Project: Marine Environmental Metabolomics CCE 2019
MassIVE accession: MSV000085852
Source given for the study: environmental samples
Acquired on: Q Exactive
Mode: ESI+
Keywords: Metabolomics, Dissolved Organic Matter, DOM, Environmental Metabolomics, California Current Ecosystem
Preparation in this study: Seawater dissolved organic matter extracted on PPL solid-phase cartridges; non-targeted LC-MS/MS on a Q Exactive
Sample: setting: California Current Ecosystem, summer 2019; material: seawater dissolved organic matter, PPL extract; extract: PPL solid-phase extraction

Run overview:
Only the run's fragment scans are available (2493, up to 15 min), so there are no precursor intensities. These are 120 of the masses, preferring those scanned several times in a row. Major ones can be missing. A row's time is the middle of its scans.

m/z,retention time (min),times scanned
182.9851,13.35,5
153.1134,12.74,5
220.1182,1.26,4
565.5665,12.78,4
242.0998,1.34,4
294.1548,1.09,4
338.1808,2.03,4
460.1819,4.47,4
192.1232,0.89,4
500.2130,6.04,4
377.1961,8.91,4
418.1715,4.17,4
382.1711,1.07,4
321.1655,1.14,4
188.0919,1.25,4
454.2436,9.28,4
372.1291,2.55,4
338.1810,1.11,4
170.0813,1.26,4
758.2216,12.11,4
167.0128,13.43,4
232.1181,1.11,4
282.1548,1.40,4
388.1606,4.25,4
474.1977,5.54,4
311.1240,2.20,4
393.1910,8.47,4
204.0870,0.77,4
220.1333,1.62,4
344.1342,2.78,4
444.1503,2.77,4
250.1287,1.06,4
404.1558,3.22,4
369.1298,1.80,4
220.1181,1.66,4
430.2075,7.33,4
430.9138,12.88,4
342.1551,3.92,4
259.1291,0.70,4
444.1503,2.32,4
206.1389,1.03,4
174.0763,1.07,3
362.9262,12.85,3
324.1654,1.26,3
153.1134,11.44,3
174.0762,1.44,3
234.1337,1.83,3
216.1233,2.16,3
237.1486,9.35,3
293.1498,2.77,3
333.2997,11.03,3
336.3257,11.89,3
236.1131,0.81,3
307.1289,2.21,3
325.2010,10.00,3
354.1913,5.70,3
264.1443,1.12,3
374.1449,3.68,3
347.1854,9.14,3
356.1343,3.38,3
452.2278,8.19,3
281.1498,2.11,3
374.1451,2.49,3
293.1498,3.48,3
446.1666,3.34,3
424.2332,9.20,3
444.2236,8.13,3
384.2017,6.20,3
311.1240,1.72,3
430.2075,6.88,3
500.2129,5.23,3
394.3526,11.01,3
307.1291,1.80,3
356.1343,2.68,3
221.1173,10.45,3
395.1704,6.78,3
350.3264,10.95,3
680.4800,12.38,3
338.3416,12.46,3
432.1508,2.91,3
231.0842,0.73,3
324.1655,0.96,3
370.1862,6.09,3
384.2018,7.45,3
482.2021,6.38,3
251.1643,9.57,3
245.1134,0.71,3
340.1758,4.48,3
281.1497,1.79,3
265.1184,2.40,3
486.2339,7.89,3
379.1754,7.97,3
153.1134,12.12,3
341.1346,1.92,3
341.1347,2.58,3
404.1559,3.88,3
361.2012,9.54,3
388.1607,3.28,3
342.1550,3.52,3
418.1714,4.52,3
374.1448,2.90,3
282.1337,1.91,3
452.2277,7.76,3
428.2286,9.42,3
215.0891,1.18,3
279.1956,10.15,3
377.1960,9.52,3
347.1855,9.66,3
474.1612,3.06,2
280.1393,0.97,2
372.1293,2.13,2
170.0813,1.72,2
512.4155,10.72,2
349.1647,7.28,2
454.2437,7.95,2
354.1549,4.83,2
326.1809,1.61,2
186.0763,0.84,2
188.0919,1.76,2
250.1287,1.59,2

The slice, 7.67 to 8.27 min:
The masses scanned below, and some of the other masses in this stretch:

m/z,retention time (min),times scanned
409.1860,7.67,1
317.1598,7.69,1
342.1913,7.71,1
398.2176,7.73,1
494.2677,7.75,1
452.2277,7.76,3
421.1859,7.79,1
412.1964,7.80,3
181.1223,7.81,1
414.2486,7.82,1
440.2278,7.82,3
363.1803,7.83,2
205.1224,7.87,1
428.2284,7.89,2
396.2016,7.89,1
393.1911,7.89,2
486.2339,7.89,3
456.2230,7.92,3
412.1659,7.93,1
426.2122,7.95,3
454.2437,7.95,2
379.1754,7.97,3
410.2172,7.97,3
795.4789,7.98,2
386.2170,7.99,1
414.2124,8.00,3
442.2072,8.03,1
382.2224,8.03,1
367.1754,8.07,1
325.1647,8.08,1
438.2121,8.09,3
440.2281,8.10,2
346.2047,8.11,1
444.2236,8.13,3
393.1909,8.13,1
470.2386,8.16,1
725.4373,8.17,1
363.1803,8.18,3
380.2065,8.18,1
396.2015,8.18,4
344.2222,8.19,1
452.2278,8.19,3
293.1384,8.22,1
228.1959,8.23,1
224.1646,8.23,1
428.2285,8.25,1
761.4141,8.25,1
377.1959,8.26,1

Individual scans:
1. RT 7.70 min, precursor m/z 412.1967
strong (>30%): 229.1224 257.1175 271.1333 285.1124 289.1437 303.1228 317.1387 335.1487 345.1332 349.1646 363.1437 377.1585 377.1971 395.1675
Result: C20H30NO8+; most likely C20H26O8 as [M+NH4]+. No structure assigned.

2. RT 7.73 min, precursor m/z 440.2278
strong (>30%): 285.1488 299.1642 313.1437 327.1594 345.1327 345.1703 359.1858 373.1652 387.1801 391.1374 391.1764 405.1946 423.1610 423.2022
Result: C22H34NO8+; most likely C22H30O8 as [M+NH4]+. No structure assigned.

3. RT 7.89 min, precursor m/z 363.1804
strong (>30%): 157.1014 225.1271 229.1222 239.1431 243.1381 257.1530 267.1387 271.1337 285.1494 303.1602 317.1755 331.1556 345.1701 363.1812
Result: The ion is C20H27O6+.
Peaks:
- 157.1014: C12H13+
- 239.1431: C17H19O+ loss of C3H8O5
- 243.1381: C16H19O2+ loss of C4H8O4
- 267.1387: C18H19O2+
- 271.1337: C17H19O3+ loss of C3H8O3
- 285.1494: C18H21O3+ loss of C2H6O3
- 303.1602: C18H23O4+ loss of C2H4O2
- 317.1755: C19H25O4+ loss of CH2O2
- 331.1556: C19H23O5+ loss of CH4O
- 345.1701: C20H25O5+ loss of H2O
- 363.1812: precursor

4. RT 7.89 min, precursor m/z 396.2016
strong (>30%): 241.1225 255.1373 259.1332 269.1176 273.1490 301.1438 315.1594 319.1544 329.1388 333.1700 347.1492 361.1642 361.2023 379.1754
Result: C20H30NO7+; most likely C20H26O7 as [M+NH4]+. No structure assigned.
Peaks:
- 259.1332: C16H19O3+ loss of C4H11NO4
- 269.1176: C17H17O3+
- 273.1490: C17H21O3+ loss of C3H9NO4
- 301.1438: C18H21O4+
- 315.1594: C19H23O4+
- 319.1544: C18H23O5+ loss of C2H7NO2
- 329.1388: C19H21O5+
- 333.1700: C19H25O5+ loss of CH5NO2
- 347.1492: C19H23O6+
- 379.1754: C20H27O7+ loss of NH3

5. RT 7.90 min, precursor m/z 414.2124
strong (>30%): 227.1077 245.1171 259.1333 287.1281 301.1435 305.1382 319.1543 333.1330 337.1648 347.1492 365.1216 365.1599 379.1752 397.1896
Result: C20H32NO8+; most likely C20H28O8 as [M+NH4]+. No structure assigned.
Peaks:
- 227.1077: C15H15O2+
- 287.1281: C17H19O4+
- 301.1435: C18H21O4+
- 319.1543: C18H23O5+
- 337.1648: C18H25O6+ loss of C2H7NO2
- 347.1492: C19H23O6+
- 365.1599: C19H25O7+
- 379.1752: C20H27O7+ loss of H2O + NH3

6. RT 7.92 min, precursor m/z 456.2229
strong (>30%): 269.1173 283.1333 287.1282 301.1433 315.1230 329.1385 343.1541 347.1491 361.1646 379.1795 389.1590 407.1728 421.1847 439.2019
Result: C22H34NO9+; most likely C22H30O9 as [M+NH4]+. No structure assigned.

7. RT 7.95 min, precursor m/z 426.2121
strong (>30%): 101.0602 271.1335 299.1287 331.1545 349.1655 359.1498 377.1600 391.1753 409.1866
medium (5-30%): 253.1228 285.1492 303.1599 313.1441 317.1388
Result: C21H32NO8+; most likely C21H28O8 as [M+NH4]+. No structure assigned.
Peaks:
- 101.0602: C5H9O2+
- 285.1492: C18H21O3+
- 299.1287: C18H19O4+
- 303.1599: C18H23O4+ loss of C3H9NO4
- 313.1441: C19H21O4+
- 317.1388: C18H21O5+
- 331.1545: C19H23O5+
- 349.1655: C19H25O6+ loss of C2H7NO2
- 359.1498: C20H23O6+
- 377.1600: C20H25O7+
- 391.1753: C21H27O7+ loss of H2O + NH3
- 409.1866: C21H29O8+ loss of NH3

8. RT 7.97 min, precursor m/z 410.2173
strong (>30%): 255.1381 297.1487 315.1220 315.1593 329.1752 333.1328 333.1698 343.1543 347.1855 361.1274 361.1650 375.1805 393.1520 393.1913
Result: C21H32NO7+; most likely C21H28O7 as [M+NH4]+. No structure assigned.
Peaks:
- 297.1487: C19H21O3+
- 315.1593: C19H23O4+
- 329.1752: C20H25O4+
- 333.1698: C19H25O5+ loss of C2H7NO2
- 343.1543: C20H23O5+
- 347.1855: C20H27O5+ loss of CH5NO2
- 361.1650: C20H25O6+
- 375.1805: C21H27O6+ loss of H2O + NH3
- 393.1913: C21H29O7+ loss of NH3

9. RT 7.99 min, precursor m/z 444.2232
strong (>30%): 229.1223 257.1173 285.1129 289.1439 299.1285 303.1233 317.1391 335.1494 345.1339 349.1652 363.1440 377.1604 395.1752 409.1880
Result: C21H34NO9+; most likely C21H30O9 as [M+NH4]+. No structure assigned.
Peaks:
- 229.1223: C15H17O2+
- 299.1285: C18H19O4+
- 317.1391: C18H21O5+
- 335.1494: C18H23O6+
- 345.1339: C19H21O6+
- 349.1652: C19H25O6+
- 363.1440: C19H23O7+
- 377.1604: C20H25O7+
- 409.1880: C21H29O8+ loss of H2O + NH3

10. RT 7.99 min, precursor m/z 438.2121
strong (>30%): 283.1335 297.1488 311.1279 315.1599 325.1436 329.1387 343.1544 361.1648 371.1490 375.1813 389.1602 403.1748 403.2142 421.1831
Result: C22H32NO8+; most likely C22H28O8 as [M+NH4]+. No structure assigned. Likely class: Prenol lipids.
Peaks:
- 297.1488: C19H21O3+
- 311.1279: C19H19O4+
- 315.1599: C19H23O4+ loss of C3H9NO4
- 325.1436: C20H21O4+
- 329.1387: C19H21O5+
- 343.1544: C20H23O5+
- 361.1648: C20H25O6+ loss of C2H7NO2
- 371.1490: C21H23O6+
- 375.1813: C21H27O6+ loss of CH5NO2
- 389.1602: C21H25O7+

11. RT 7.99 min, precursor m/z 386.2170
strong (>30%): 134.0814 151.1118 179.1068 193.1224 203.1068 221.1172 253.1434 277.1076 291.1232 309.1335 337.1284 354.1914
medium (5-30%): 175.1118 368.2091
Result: Ion formula probably C19H32NO7+.
Peaks:
- 134.0814: C5H12NO3+
- 151.1118: C10H15O+
- 175.1118: C12H15O+
- 179.1068: C11H15O2+
- 193.1224: C12H17O2+ loss of C7H15NO5
- 203.1068: C13H15O2+
- 221.1172: C13H17O3+ loss of C6H15NO4
- 291.1232: C16H19O5+
- 309.1335: C16H21O6+
- 354.1914: C18H28NO6+ loss of CH4O
- 368.2091: C19H30NO6+ loss of H2O

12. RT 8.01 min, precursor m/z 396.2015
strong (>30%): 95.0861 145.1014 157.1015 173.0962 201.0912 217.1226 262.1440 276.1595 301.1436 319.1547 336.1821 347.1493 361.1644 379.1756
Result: The ion is C20H30NO7+.
Peaks:
- 95.0861: C7H11+
- 145.1014: C11H13+
- 157.1015: C12H13+
- 173.0962: C12H13O+
- 201.0912: C13H13O2+ loss of C7H17NO5
- 217.1226: C14H17O2+ loss of C6H13NO5
- 262.1440: C15H20NO3+ loss of C5H10O4
- 276.1595: C16H22NO3+ loss of C4H8O4
- 301.1436: C18H21O4+
- 319.1547: C18H23O5+ loss of C2H7NO2
- 336.1821: C18H26NO5+ loss of C2H4O2
- 347.1493: C19H23O6+
- 379.1756: C20H27O7+ loss of NH3

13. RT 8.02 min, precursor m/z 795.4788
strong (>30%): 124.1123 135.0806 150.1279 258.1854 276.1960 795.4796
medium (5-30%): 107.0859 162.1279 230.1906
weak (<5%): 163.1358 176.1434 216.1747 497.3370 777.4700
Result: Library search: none. No confident formula. Fragments with one fitting formula: 162.1279 C11H16N+, 150.1279 C10H16N+, 124.1123 C8H14N+, 107.0859 C8H11+.

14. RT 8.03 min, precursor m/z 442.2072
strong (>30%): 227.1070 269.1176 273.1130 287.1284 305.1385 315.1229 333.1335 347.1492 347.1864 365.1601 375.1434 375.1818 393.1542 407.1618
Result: C21H32NO9+; most likely C21H28O9 as [M+NH4]+. No structure assigned.
Peaks:
- 227.1070: C15H15O2+
- 305.1385: C17H21O5+ loss of C4H11NO4
- 315.1229: C18H19O5+
- 333.1335: C18H21O6+
- 347.1492: C19H23O6+
- 347.1864: C20H27O5+ loss of CH5NO4
- 365.1601: C19H25O7+ loss of C2H7NO2

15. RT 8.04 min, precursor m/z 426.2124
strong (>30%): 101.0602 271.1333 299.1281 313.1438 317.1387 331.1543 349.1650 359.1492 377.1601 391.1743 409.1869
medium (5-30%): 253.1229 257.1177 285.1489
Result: C21H32NO8+; most likely C21H28O8 as [M+NH4]+. No structure assigned.
Peaks:
- 101.0602: C5H9O2+
- 285.1489: C18H21O3+
- 299.1281: C18H19O4+
- 313.1438: C19H21O4+
- 317.1387: C18H21O5+
- 331.1543: C19H23O5+
- 349.1650: C19H25O6+ loss of C2H7NO2
- 359.1492: C20H23O6+
- 377.1601: C20H25O7+
- 409.1869: C21H29O8+ loss of NH3

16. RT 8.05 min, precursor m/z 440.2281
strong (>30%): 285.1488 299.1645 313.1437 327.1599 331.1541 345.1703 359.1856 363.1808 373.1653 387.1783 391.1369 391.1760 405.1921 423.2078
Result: C22H34NO8+; most likely C22H30O8 as [M+NH4]+. No structure assigned.
Peaks:
- 299.1645: C19H23O3+
- 313.1437: C19H21O4+
- 327.1599: C20H23O4+
- 331.1541: C19H23O5+
- 345.1703: C20H25O5+
- 359.1856: C21H27O5+
- 363.1808: C20H27O6+ loss of C2H7NO2
- 373.1653: C21H25O6+
- 391.1760: C21H27O7+
- 405.1921: C22H29O7+ loss of H2O + NH3

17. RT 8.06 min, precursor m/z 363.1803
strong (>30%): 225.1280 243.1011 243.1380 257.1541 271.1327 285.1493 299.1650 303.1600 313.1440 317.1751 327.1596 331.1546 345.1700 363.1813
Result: C20H27O6+; most likely C20H26O6 as [M+H]+. No structure assigned.
Peaks:
- 225.1280: C16H17O+ loss of C4H10O5
- 243.1380: C16H19O2+ loss of C4H8O4
- 257.1541: C17H21O2+ loss of C3H6O4
- 285.1493: C18H21O3+ loss of C2H6O3
- 299.1650: C19H23O3+ loss of CH2O2 + H2O
- 303.1600: C18H23O4+ loss of C2H4O2
- 313.1440: C19H21O4+
- 317.1751: C19H25O4+ loss of CH2O2
- 327.1596: C20H23O4+ loss of 2 H2O
- 331.1546: C19H23O5+ loss of CH4O
- 345.1700: C20H25O5+ loss of H2O
- 363.1813: precursor

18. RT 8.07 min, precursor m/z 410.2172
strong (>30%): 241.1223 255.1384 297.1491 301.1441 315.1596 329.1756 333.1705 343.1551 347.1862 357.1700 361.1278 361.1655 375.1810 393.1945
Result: C21H32NO7+; most likely C21H28O7 as [M+NH4]+. No structure assigned.
Peaks:
- 297.1491: C19H21O3+
- 301.1441: C18H21O4+
- 315.1596: C19H23O4+
- 329.1756: C20H25O4+
- 333.1705: C19H25O5+ loss of C2H7NO2
- 343.1551: C20H23O5+
- 347.1862: C20H27O5+ loss of CH5NO2
- 357.1700: C21H25O5+ loss of 2 H2O + NH3
- 361.1655: C20H25O6+
- 375.1810: C21H27O6+ loss of H2O + NH3

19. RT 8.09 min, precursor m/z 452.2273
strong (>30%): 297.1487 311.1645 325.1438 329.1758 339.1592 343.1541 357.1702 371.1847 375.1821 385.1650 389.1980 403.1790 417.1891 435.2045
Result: C23H34NO8+; most likely C23H30O8 as [M+NH4]+. No structure assigned.
Peaks:
- 311.1645: C20H23O3+
- 325.1438: C20H21O4+
- 329.1758: C20H25O4+ loss of C3H9NO4
- 339.1592: C21H23O4+
- 343.1541: C20H23O5+
- 357.1702: C21H25O5+
- 375.1821: C21H27O6+ loss of C2H7NO2
- 385.1650: C22H25O6+
- 389.1980: C22H29O6+ loss of CH5NO2
- 435.2045: C23H31O8+ loss of NH3

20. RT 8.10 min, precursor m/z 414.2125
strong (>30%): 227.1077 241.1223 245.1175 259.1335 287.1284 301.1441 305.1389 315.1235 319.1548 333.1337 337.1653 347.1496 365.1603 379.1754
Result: C20H32NO8+; most likely C20H28O8 as [M+NH4]+. No structure assigned.
Peaks:
- 227.1077: C15H15O2+
- 287.1284: C17H19O4+
- 301.1441: C18H21O4+
- 305.1389: C17H21O5+
- 315.1235: C18H19O5+
- 319.1548: C18H23O5+
- 333.1337: C18H21O6+
- 337.1653: C18H25O6+ loss of C2H7NO2
- 347.1496: C19H23O6+
- 365.1603: C19H25O7+
- 379.1754: C20H27O7+ loss of H2O + NH3

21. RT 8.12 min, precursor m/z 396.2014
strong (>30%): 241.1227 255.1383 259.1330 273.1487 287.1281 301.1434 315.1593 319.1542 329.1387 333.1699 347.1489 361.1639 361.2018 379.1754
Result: The ion is C20H30NO7+.
Peaks:
- 255.1383: C17H19O2+
- 259.1330: C16H19O3+ loss of C4H11NO4
- 273.1487: C17H21O3+ loss of C3H9NO4
- 287.1281: C17H19O4+
- 315.1593: C19H23O4+
- 319.1542: C18H23O5+ loss of C2H7NO2
- 329.1387: C19H21O5+
- 333.1699: C19H25O5+ loss of CH5NO2
- 379.1754: C20H27O7+ loss of NH3

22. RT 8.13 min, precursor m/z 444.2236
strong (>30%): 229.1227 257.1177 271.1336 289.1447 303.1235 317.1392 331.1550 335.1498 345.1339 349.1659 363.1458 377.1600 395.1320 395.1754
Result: C21H34NO9+; most likely C21H30O9 as [M+NH4]+. No structure assigned.
Peaks:
- 229.1227: C15H17O2+
- 317.1392: C18H21O5+
- 331.1550: C19H23O5+
- 335.1498: C18H23O6+
- 345.1339: C19H21O6+
- 349.1659: C19H25O6+
- 363.1458: C19H23O7+
- 377.1600: C20H25O7+

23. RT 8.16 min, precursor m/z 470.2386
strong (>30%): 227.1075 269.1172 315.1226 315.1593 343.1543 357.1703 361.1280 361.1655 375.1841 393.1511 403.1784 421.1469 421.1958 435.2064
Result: The ion is C23H36NO9+.

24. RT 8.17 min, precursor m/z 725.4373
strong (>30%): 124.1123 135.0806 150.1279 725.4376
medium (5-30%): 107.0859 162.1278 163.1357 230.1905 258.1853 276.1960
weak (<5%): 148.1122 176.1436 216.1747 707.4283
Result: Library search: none. Ranked ion formulas (unconfirmed): C41H61N2O9+, score 0.48. Fragments with one fitting formula: 162.1278 C11H16N+, 150.1279 C10H16N+, 148.1122 C10H14N+, 124.1123 C8H14N+, 107.0859 C8H11+.

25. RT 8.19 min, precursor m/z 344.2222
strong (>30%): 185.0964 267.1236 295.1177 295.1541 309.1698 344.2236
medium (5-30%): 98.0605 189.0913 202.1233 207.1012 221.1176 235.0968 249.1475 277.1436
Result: The ion is C21H30NO3+. A better scan would help confirm this.
Peaks:
- 98.0605: C5H8NO+
- 185.0964: C13H13O+ loss of C8H17NO2
- 189.0913: C12H13O2+ loss of C9H17NO
- 202.1233: C13H16NO+ loss of C8H14O2
- 221.1176: C13H17O3+ loss of C8H13N
- 344.2236: precursor

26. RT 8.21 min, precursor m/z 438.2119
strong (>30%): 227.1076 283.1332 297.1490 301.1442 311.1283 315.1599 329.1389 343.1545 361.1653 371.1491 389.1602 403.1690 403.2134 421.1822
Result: C22H32NO8+; most likely C22H28O8 as [M+NH4]+. No structure assigned.
Peaks:
- 227.1076: C15H15O2+
- 297.1490: C19H21O3+
- 301.1442: C18H21O4+ loss of C4H11NO4
- 311.1283: C19H19O4+
- 315.1599: C19H23O4+ loss of C3H9NO4
- 329.1389: C19H21O5+
- 343.1545: C20H23O5+
- 361.1653: C20H25O6+ loss of C2H7NO2
- 371.1491: C21H23O6+
- 389.1602: C21H25O7+

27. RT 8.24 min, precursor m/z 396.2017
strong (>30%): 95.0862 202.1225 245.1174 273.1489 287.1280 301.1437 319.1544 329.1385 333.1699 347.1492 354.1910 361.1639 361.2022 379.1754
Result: The ion is C20H30NO7+.
Peaks:
- 95.0862: C7H11+
- 245.1174: C15H17O3+ loss of C5H13NO4
- 273.1489: C17H21O3+ loss of C3H9NO4
- 287.1280: C17H19O4+
- 301.1437: C18H21O4+
- 319.1544: C18H23O5+ loss of C2H7NO2
- 329.1385: C19H21O5+
- 333.1699: C19H25O5+ loss of CH5NO2
- 347.1492: C19H23O6+
- 379.1754: C20H27O7+ loss of NH3

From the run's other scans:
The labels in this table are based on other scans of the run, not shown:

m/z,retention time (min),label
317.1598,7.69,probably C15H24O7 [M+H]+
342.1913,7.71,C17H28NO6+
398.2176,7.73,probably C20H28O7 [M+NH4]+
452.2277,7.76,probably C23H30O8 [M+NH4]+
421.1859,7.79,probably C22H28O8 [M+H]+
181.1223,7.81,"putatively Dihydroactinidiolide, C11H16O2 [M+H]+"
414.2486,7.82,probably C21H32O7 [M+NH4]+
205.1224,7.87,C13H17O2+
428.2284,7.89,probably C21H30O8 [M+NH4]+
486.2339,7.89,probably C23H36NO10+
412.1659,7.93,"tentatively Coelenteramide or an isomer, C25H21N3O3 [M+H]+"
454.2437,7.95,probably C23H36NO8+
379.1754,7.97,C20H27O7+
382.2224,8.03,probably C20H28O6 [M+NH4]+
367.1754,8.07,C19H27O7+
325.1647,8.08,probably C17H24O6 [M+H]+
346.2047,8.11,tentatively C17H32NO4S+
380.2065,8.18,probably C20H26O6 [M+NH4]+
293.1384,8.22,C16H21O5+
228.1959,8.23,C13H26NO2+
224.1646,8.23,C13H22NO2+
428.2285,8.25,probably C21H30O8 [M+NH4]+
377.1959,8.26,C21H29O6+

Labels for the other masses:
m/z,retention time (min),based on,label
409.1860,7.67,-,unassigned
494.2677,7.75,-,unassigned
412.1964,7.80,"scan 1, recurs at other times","probably C20H26O8 [M+NH4]+ (perhaps background, or a peak's tail)"
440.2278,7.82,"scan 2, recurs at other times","probably C22H30O8 [M+NH4]+ (perhaps background, or a peak's tail)"
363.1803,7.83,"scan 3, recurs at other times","C20H27O6+ (perhaps background, or a peak's tail)"
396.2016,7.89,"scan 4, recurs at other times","probably C20H26O7 [M+NH4]+ (perhaps background, or a peak's tail)"
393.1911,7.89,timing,probably [M+H-H2O]+ of the molecule that gives 428.2284 (C21H30O8)
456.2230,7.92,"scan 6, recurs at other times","probably C22H30O9 [M+NH4]+ (perhaps background, or a peak's tail)"
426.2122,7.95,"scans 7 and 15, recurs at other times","probably C21H28O8 [M+NH4]+ (perhaps background, or a peak's tail)"
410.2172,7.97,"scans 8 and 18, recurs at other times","probably C21H28O7 [M+NH4]+ (perhaps background, or a peak's tail)"
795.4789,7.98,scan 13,unassigned
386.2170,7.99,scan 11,tentatively C19H32NO7+
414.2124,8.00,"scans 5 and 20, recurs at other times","probably C20H28O8 [M+NH4]+ (perhaps background, or a peak's tail)"
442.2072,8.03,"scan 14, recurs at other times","probably C21H28O9 [M+NH4]+ (perhaps background, or a peak's tail)"
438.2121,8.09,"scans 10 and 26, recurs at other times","probably C22H28O8 [M+NH4]+ (perhaps background, or a peak's tail)"
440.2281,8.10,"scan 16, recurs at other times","probably C22H30O8 [M+NH4]+ (perhaps background, or a peak's tail)"
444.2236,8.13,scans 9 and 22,probably C21H30O9 [M+NH4]+
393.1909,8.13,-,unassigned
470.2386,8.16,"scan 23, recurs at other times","probably C23H36NO9+ (perhaps background, or a peak's tail)"
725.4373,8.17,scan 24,unassigned
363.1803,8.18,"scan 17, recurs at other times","probably C20H26O6 [M+H]+ (perhaps background, or a peak's tail)"
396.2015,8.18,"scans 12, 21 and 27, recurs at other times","C20H30NO7+ (perhaps background, or a peak's tail)"
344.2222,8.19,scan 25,probably C21H30NO3+
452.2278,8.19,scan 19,probably C23H30O8 [M+NH4]+
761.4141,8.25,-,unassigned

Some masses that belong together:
- At 7.89 min, 2 masses probably come from one molecule, C21H30O8: 428.2284 [M+NH4]+ and 393.1911 [M+H-H2O]+.